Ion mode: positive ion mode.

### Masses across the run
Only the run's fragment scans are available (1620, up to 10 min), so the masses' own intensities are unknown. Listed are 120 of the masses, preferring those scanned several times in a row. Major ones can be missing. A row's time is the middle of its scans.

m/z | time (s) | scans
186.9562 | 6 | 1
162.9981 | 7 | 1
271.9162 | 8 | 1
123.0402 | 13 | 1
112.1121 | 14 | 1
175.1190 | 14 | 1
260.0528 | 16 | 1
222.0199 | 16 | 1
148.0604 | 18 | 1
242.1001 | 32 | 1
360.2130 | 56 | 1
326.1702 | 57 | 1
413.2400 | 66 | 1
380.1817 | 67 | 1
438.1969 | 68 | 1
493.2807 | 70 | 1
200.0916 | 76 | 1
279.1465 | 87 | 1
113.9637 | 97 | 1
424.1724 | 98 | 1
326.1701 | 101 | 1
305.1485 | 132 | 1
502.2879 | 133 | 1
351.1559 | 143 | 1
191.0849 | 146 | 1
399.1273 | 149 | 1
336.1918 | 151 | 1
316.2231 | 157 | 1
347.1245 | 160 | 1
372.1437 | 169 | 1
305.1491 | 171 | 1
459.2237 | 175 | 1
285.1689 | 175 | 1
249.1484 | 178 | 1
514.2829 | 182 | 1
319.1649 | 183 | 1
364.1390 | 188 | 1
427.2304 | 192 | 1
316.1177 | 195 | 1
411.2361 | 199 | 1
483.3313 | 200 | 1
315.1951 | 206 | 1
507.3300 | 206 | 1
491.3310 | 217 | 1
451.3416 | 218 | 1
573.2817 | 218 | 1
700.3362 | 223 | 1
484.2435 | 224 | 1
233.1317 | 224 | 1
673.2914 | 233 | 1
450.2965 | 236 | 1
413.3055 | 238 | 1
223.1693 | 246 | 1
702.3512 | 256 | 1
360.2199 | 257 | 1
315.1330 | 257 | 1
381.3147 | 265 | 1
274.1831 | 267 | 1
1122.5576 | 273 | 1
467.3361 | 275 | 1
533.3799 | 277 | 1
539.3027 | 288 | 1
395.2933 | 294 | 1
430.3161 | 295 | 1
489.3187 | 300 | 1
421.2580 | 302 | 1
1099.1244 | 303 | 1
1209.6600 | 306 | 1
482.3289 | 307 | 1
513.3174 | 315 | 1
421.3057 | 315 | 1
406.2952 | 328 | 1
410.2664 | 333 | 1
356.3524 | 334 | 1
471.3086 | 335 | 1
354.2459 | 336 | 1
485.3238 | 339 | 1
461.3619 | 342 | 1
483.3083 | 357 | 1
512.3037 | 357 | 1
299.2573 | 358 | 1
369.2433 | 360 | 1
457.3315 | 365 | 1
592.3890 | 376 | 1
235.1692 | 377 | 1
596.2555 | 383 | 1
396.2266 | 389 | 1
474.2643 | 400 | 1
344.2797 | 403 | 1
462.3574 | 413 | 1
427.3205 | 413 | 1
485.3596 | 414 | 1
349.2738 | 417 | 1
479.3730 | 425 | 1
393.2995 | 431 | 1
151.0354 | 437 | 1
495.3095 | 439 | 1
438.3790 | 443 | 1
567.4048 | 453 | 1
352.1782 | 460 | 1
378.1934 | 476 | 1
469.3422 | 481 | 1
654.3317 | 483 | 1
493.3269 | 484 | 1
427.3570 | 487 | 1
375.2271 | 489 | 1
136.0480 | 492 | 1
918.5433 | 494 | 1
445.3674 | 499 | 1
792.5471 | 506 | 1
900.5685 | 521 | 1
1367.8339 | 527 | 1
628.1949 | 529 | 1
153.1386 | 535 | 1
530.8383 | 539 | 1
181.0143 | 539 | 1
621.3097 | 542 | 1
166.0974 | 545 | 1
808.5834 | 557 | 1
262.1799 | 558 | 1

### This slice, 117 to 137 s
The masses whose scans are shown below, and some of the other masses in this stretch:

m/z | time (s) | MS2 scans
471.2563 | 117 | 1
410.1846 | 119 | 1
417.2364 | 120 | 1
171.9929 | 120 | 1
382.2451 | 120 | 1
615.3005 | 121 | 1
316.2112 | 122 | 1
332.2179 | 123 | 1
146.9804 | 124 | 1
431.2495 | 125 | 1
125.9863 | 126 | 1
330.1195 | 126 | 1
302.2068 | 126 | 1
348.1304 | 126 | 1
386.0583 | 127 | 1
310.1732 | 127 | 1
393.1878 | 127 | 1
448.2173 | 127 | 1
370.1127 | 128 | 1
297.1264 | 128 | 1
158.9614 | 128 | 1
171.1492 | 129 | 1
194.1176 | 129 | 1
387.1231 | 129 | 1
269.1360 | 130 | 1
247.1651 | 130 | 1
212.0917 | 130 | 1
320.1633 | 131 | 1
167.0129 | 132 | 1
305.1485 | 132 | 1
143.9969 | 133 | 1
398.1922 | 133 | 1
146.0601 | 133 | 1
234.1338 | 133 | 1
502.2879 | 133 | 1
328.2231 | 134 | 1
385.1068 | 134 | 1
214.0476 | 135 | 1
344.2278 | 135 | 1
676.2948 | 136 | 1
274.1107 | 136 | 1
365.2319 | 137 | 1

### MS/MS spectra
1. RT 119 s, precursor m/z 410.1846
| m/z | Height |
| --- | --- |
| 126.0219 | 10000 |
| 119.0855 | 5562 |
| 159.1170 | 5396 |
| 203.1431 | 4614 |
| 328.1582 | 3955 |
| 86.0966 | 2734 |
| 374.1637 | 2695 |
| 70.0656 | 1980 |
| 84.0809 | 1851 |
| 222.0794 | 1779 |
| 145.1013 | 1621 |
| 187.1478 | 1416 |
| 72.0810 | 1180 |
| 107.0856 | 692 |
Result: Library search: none. Ranked ion formulas (unconfirmed): C17H32NO8S+ 0.40. Neutral losses: 2 H2O to 374.1637. Low-mass fragments fit 159.1170 C12H15+, 145.1013 C11H13+, 119.0855 C9H11+, 107.0856 C8H11+, 86.0966 C5H12N+, 84.0809 C5H10N+, 72.0810 C4H10N+, 70.0656 C4H8N+.

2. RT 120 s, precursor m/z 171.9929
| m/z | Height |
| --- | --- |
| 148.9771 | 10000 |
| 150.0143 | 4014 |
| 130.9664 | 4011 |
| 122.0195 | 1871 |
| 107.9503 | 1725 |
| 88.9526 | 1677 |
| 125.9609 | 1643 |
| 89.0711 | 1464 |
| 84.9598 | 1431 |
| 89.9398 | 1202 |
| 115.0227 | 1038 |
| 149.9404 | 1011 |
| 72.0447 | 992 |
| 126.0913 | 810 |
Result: Likely inorganic or metal-containing ion. (p = 0.80)

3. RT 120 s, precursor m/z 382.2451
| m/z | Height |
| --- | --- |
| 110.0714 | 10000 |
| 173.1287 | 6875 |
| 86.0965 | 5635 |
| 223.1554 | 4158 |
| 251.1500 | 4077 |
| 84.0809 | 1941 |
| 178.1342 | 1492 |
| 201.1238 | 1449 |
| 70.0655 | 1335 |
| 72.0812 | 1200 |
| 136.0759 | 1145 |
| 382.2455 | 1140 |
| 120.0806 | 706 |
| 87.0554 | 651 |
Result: [M+H]+ of C18H31N5O4; a weak lead is CCC(C)C(NC(=O)C(Cc1cnc[nH]1)NC(=O)C(N)CC(C)C)C(=O)O or something close to it. (p = 0.52). Class: Polypeptides.
Peak formulas, by exact mass:
- 382.2455 precursor
- 251.1500 C12H19N4O2+
- 223.1554 C11H19N4O+
- 201.1238 C9H17N2O3+
- 178.1342 C10H16N3+
- 173.1287 C8H17N2O2+
- 136.0759 C8H10NO+
- 120.0806 C8H10N+
- 110.0714 C5H8N3+
- 87.0554 C3H7N2O+
- 86.0965 C5H12N+
- 84.0809 C5H10N+
- 72.0812 C4H10N+
- 70.0655 C4H8N+

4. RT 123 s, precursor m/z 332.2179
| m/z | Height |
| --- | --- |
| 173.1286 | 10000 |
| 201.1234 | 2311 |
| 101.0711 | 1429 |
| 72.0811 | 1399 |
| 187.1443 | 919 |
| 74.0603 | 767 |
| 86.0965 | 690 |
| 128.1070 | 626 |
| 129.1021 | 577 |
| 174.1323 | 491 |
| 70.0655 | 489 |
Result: C15H30N3O5+; most likely C15H29N3O5 as [M+H]+. No structure assigned. (p = 0.98).
Peak formulas, by exact mass:
- 201.1234 C9H17N2O3+
- 187.1443 C9H19N2O2+
- 173.1286 C8H17N2O2+
- 129.1021 C6H13N2O+
- 128.1070 C7H14NO+
- 101.0711 C4H9N2O+
- 86.0965 C5H12N+
- 74.0603 C3H8NO+
- 72.0811 C4H10N+
- 70.0655 C4H8N+
Candidates for C15H29N3O5 [M+H]+, with the chance of each:
- Thr-Val-Leu, CC(C)CC(NC(=O)C(NC(=O)C(N)C(C)O)C(C)C)C(=O)O 0.20
- Thr-Val-Ile, CCC(C)C(NC(=O)C(NC(=O)C(N)C(C)O)C(C)C)C(=O)O 0.14
- none of these 0.66

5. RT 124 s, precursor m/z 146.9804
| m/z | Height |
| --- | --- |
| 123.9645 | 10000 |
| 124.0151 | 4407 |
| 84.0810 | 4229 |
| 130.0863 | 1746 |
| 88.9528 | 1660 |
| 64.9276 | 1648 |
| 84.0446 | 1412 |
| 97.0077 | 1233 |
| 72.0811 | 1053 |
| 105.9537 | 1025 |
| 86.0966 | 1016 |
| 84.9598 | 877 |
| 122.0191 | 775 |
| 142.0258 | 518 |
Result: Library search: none. No confident formula.

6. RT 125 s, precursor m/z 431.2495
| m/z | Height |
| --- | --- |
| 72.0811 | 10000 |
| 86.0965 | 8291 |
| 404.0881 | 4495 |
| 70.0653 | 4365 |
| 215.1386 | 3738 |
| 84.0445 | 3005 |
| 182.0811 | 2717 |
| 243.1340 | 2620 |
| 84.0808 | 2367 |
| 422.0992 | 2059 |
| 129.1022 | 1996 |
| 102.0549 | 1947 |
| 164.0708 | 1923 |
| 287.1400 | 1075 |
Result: Ion formula probably C19H35N4O7+. This scan alone may not settle the call. (p = 0.79).
Peak formulas, by exact mass:
- 287.1400 C16H19N2O3+
- 243.1340 C11H19N2O4+
- 215.1386 C10H19N2O3+
- 182.0811 C9H12NO3+
- 164.0708 C9H10NO2+
- 129.1022 C6H13N2O+
- 102.0549 C4H8NO2+
- 86.0965 C5H12N+
- 84.0808 C5H10N+
- 84.0445 C4H6NO+
- 72.0811 C4H10N+
- 70.0653 C4H8N+

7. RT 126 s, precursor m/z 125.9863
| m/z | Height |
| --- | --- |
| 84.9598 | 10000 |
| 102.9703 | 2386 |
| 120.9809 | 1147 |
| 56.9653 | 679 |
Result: Likely calcium adduct ion: CaC3H4NO2+. (p = 0.65)

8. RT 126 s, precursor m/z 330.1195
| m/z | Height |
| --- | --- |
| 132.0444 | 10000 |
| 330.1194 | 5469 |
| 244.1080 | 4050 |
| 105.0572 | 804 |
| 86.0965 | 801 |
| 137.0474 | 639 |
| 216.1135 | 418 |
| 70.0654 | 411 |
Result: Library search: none. No confident formula. Low-mass fragments fit 86.0965 C5H12N+.

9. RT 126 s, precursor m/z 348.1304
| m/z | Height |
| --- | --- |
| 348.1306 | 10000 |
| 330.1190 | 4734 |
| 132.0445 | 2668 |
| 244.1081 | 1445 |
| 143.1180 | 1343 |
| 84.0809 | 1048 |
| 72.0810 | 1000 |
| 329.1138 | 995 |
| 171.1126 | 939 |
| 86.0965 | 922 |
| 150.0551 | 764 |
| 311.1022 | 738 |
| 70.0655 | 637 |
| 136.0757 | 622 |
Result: Ion formula probably C15H18N5O5+. Another ion of the same compound would help confirm this. (p = 0.67).
Peak formulas, by exact mass:
- 348.1306 precursor
- 330.1190 C15H16N5O4+ loss of H2O
- 311.1022 C15H13N5O3+•
- 244.1081 C13H14N3O2+
- 150.0551 C8H8NO2+
- 136.0757 C8H10NO+
- 132.0445 C8H6NO+
- 86.0965 C5H12N+
- 84.0809 C5H10N+
- 72.0810 C4H10N+
- 70.0655 C4H8N+

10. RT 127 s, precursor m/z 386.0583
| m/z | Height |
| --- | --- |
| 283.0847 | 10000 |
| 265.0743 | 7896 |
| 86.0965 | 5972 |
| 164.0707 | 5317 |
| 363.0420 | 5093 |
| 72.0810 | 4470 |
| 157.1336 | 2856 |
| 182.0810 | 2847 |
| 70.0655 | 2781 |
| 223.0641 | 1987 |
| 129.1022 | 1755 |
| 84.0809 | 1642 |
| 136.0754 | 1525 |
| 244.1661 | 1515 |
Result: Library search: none. Ranked ion formulas (unconfirmed): C13H16N5O5S2+ 0.18. Low-mass fragments fit 157.1336 C8H17N2O+, 129.1022 C6H13N2O+, 86.0965 C5H12N+, 84.0809 C5H10N+, 72.0810 C4H10N+, 70.0655 C4H8N+.

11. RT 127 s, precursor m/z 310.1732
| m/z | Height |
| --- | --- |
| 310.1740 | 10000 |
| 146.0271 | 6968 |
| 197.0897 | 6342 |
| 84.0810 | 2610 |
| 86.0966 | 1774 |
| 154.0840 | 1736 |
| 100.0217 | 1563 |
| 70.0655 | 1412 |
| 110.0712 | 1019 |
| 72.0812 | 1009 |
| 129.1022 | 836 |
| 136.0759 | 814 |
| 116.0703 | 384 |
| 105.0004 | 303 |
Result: C13H25N3NaO4+; most likely C13H25N3O4 as [M+Na]+. No structure assigned. (p = 0.77).
Peak formulas, by exact mass:
- 310.1740 precursor
- 197.0897 C7H14N2NaO3+
- 154.0840 C6H13NNaO2+
- 136.0759 C8H10NO+
- 129.1022 C6H13N2O+
- 116.0703 C5H10NO2+
- 110.0712 C5H8N3+
- 86.0966 C5H12N+
- 84.0810 C5H10N+
- 72.0812 C4H10N+
- 70.0655 C4H8N+

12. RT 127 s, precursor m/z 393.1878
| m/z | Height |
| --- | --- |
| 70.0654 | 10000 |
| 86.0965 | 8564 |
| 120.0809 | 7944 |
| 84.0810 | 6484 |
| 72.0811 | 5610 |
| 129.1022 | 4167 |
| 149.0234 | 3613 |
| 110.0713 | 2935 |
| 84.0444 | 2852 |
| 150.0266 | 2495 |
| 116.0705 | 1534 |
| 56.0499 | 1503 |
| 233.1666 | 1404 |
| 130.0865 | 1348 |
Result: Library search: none. Ranked ion formulas (unconfirmed): C17H25N6O5+ 0.20. Low-mass fragments fit 130.0865 C6H12NO2+, 129.1022 C6H13N2O+, 120.0809 C8H10N+, 116.0705 C5H10NO2+, 110.0713 C5H8N3+, 86.0965 C5H12N+, 84.0810 C5H10N+, 84.0444 C4H6NO+, 72.0811 C4H10N+, 70.0654 C4H8N+, 56.0499 C3H6N+.

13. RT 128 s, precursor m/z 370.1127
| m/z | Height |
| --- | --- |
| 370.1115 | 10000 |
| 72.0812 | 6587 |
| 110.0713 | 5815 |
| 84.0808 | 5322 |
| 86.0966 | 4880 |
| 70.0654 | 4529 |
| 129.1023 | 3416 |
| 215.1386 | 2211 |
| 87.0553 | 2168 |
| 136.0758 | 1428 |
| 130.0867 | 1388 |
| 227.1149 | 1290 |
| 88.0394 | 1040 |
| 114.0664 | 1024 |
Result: Ion formula probably C15H17N5NaO5+. Another ion of the same compound would help confirm this. (p = 0.75).
Peak formulas, by exact mass:
- 370.1115 precursor
- 136.0758 C8H10NO+
- 130.0867 C6H12NO2+
- 129.1023 C6H13N2O+
- 114.0664 C4H8N3O+
- 110.0713 C5H8N3+
- 88.0394 C3H6NO2+
- 87.0553 C3H7N2O+
- 86.0966 C5H12N+
- 84.0808 C5H10N+
- 72.0812 C4H10N+
- 70.0654 C4H8N+

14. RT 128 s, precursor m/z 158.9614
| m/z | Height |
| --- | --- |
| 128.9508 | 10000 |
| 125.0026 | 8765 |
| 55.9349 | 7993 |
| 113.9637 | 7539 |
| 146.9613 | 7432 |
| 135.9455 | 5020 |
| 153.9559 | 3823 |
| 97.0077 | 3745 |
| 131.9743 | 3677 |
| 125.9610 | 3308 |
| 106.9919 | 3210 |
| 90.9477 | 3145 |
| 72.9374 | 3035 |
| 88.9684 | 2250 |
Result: Likely salt cluster ion. (p = 0.80)

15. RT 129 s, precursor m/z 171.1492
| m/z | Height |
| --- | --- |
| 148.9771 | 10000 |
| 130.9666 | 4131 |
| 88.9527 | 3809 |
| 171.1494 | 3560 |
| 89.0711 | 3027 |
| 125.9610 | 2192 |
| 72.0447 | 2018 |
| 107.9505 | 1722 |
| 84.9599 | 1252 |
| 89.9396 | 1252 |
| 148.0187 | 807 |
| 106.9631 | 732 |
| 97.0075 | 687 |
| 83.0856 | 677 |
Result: Ion formula probably C9H19N2O+. Some main peaks are unassigned, so the spectrum may be mixed.

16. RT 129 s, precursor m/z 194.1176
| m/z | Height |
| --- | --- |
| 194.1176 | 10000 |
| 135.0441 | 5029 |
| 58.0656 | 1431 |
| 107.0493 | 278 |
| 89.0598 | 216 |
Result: [M]+ of C11H16NO2; best candidate, uncertain: (4-carboxyphenyl)methyl-trimethylazanium, C[N+](C)(C)Cc1ccc(C(=O)O)cc1. (p = 0.57).
Peak formulas, by exact mass:
- 194.1176 precursor
- 135.0441 C8H7O2+ loss of C3H9N
- 107.0493 C7H7O+ loss of C4H9NO
- 58.0656 C3H8N+
Candidates for C11H16NO2 [M]+, with the chance of each:
- (4-carboxyphenyl)methyl-trimethylazanium, C[N+](C)(C)Cc1ccc(C(=O)O)cc1 0.57
- (3-carboxyphenyl)methyl-trimethylazanium, C[N+](C)(C)Cc1cccc(C(=O)O)c1 0.06
- none of these 0.37

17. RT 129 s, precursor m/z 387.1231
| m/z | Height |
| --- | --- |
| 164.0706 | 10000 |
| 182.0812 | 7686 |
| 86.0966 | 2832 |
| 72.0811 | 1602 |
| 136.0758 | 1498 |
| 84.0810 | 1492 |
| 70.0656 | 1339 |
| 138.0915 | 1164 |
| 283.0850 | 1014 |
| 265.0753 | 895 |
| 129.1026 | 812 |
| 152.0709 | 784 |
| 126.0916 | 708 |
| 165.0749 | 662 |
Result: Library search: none. Ranked ion formulas (unconfirmed): C17H19N6O3S+ 0.16. Low-mass fragments fit 152.0709 C8H10NO2+, 138.0915 C8H12NO+, 136.0758 C8H10NO+, 129.1026 C6H13N2O+, 126.0916 C7H12NO+, 86.0966 C5H12N+, 84.0810 C5H10N+, 72.0811 C4H10N+, 70.0656 C4H8N+.

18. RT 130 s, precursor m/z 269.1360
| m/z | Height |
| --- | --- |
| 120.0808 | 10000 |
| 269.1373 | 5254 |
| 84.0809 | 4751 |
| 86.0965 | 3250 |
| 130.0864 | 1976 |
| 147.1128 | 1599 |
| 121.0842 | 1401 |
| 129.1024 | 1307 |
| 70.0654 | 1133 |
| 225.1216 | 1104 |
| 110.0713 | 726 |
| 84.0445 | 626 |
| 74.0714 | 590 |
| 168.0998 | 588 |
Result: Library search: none. Ranked ion formulas (unconfirmed): C10H17N6O3+ 0.15. Low-mass fragments fit 147.1128 C6H15N2O2+, 130.0864 C6H12NO2+, 129.1024 C6H13N2O+, 120.0808 C8H10N+, 110.0713 C5H8N3+, 86.0965 C5H12N+, 84.0809 C5H10N+, 84.0445 C4H6NO+, 74.0714 C2H8N3+, 70.0654 C4H8N+.

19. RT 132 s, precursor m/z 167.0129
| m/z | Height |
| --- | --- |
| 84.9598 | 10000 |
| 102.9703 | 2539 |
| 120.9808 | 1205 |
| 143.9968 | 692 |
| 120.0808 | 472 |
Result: Likely inorganic or metal-containing ion. (p = 0.80)

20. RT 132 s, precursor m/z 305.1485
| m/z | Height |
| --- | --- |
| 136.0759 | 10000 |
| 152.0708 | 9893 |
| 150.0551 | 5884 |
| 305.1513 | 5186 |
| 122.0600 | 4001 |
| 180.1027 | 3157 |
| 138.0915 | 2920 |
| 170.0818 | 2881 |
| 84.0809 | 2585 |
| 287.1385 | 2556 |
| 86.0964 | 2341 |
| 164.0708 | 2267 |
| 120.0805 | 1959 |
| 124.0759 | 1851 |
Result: C16H21N2O4+; most likely C16H20N2O4 as [M+H]+. No structure assigned. (p = 0.73).
Peak formulas, by exact mass:
- 305.1513 precursor
- 287.1385 C16H19N2O3+ loss of H2O
- 180.1027 C10H14NO2+
- 170.0818 C8H12NO3+
- 164.0708 C9H10NO2+
- 152.0708 C8H10NO2+
- 150.0551 C8H8NO2+
- 138.0915 C8H12NO+
- 136.0759 C8H10NO+
- 124.0759 C7H10NO+
- 122.0600 C7H8NO+
- 120.0805 C8H10N+
- 86.0964 C5H12N+
- 84.0809 C5H10N+

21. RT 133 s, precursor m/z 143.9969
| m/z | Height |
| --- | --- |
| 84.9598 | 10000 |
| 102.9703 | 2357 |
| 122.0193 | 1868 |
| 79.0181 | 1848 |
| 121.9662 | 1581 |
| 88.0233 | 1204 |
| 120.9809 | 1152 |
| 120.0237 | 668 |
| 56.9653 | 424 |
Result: Likely inorganic or metal-containing ion. This scan alone may not settle the call. (p = 0.78)

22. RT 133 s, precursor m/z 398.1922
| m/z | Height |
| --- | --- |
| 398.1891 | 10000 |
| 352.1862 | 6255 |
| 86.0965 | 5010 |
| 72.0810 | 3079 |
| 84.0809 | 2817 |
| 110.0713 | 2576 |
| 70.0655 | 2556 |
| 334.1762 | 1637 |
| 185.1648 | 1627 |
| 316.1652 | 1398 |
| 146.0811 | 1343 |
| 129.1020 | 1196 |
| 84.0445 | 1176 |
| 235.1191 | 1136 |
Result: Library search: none. Ranked ion formulas (unconfirmed): C18H28N3O7+ 0.88. If right, neutral C18H27N3O7, [M+H]+. Assuming C18H28N3O7+: fragments: 352.1862 C17H26N3O5+, 334.1762 C17H24N3O4+, 316.1652 C17H22N3O3+, 185.1648 C10H21N2O+, 146.0811 C6H12NO3+, 129.1020 C6H13N2O+, 110.0713 C5H8N3+, 86.0965 C5H12N+, 84.0809 C5H10N+, 84.0445 C4H6NO+, 72.0810 C4H10N+, 70.0655 C4H8N+. Neutral losses: CH2O2 to 352.1862, CH2O2 + H2O to 334.1762.

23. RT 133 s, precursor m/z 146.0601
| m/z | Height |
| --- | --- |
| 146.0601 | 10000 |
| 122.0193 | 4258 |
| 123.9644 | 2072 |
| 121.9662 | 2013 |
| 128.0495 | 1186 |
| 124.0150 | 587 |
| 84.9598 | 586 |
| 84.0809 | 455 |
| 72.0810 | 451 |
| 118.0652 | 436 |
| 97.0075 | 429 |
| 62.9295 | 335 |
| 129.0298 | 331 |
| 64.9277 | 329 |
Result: Ion formula probably C9H8NO+.

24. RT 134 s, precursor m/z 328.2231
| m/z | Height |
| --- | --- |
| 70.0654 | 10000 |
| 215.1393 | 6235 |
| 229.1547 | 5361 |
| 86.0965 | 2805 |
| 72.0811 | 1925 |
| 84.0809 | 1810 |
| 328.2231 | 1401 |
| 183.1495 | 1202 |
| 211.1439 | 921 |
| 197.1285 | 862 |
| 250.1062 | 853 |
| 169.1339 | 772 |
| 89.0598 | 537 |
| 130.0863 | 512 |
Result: C16H30N3O4+; most likely C16H29N3O4 as [M+H]+. No structure assigned. (p = 0.98).
Peak formulas, by exact mass:
- 328.2231 precursor
- 229.1547 C11H21N2O3+ loss of C5H9NO
- 215.1393 C10H19N2O3+
- 211.1439 C11H19N2O2+
- 197.1285 C10H17N2O2+
- 183.1495 C10H19N2O+
- 169.1339 C9H17N2O+
- 130.0863 C6H12NO2+
- 86.0965 C5H12N+
- 84.0809 C5H10N+
- 72.0811 C4H10N+
- 70.0654 C4H8N+
Candidates for C16H29N3O4 [M+H]+, with the chance of each:
- Diprotin B, CC(C)CC(NC(=O)C1CCCN1C(=O)C(N)C(C)C)C(=O)O 0.18
- CCC(C)C(NC(=O)C1CCCN1C(=O)C(N)C(C)C)C(=O)O 0.12
- Ile-Pro-Val, CCC(C)C(N)C(=O)N1CCCC1C(=O)NC(C(=O)O)C(C)C 0.11
- Leu-Pro-Val, CC(C)CC(N)C(=O)N1CCCC1C(=O)NC(C(=O)O)C(C)C 0.04
- none of these 0.55

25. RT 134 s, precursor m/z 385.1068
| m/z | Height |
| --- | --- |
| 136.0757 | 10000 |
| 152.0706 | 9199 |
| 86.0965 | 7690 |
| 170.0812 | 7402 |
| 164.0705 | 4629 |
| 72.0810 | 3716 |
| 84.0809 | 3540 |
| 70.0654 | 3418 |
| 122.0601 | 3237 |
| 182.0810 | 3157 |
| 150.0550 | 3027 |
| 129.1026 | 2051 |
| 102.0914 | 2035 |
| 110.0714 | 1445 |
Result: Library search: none. Ranked ion formulas (unconfirmed): C16H21N2O7S+ 0.42. Low-mass fragments fit 170.0812 C8H12NO3+, 152.0706 C8H10NO2+, 136.0757 C8H10NO+, 129.1026 C6H13N2O+, 122.0601 C7H8NO+, 110.0714 C5H8N3+, 102.0914 C5H12NO+, 86.0965 C5H12N+, 84.0809 C5H10N+, 72.0810 C4H10N+, 70.0654 C4H8N+.

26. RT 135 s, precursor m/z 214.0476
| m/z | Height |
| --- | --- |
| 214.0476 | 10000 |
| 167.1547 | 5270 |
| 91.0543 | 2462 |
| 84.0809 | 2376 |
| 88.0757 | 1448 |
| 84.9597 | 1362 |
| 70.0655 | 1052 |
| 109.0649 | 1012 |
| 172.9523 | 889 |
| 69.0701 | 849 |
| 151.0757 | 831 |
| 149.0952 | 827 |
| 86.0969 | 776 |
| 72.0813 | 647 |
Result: Ion formula probably C10H9NNaO3+. Another ion of the same compound would help confirm this.

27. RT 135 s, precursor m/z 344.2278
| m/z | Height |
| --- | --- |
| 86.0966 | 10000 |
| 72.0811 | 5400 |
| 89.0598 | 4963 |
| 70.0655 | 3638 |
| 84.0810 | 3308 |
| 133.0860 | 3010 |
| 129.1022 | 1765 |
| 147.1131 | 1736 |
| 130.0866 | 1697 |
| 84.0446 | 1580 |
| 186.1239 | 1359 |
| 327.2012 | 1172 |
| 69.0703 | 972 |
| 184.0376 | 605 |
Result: Ion formula probably C14H34NO8+. (p = 0.57).
Peak formulas, by exact mass:
- 327.2012 C14H31O8+ loss of NH3
- 133.0860 C6H13O3+
- 89.0598 C4H9O2+
- 69.0703 C5H9+

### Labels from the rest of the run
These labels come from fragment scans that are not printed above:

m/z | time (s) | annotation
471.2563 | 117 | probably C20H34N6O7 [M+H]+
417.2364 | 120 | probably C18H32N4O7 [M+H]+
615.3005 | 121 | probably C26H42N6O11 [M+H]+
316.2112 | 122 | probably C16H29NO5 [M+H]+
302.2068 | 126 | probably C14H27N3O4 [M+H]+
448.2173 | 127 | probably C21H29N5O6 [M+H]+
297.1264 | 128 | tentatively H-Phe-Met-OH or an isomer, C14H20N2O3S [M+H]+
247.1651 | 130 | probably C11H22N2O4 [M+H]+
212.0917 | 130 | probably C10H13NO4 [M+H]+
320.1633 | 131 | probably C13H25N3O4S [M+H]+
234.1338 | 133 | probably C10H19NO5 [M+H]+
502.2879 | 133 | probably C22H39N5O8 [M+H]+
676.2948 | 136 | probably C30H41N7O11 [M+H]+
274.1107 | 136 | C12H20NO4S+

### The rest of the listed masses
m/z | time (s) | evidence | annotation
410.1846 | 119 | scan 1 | unknown
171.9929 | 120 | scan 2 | probably an inorganic or metal-containing ion
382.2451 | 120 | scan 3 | tentatively CCC(C)C(NC(=O)C(Cc1cnc[nH]1)NC(=O)C(N)CC(C)C)C(=O)O or an isomer, C18H31N5O4 [M+H]+
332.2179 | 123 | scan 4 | probably C15H29N3O5 [M+H]+
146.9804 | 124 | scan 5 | unknown
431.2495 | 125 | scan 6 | tentatively C19H35N4O7+
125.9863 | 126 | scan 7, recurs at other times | probably a calcium adduct ion (perhaps background, or a peak's tail)
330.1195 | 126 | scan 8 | unknown
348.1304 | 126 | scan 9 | tentatively C15H18N5O5+
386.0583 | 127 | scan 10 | unknown
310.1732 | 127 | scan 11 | probably C13H25N3O4 [M+Na]+
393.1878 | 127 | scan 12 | unknown
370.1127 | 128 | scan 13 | tentatively C15H17N5NaO5+
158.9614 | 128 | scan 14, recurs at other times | probably a salt cluster ion (perhaps background, or a peak's tail)
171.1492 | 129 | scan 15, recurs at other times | tentatively C9H19N2O+ (the spectrum may be mixed) (perhaps background, or a peak's tail)
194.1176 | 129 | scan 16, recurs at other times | tentatively (4-carboxyphenyl)methyl-trimethylazanium, C11H16NO2 [M]+, usually a lab contaminant (perhaps background, or a peak's tail)
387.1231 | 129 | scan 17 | unknown
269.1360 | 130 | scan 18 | unknown
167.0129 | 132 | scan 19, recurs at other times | probably an inorganic or metal-containing ion (perhaps background, or a peak's tail)
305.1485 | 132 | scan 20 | probably C16H20N2O4 [M+H]+
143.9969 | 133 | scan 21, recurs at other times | probably an inorganic or metal-containing ion (perhaps background, or a peak's tail)
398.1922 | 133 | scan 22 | unknown
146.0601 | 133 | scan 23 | tentatively C9H8NO+
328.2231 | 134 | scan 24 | probably C16H29N3O4 [M+H]+
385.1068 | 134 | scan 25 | unknown
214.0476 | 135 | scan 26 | tentatively C10H9NNaO3+
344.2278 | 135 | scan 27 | tentatively C14H34NO8+
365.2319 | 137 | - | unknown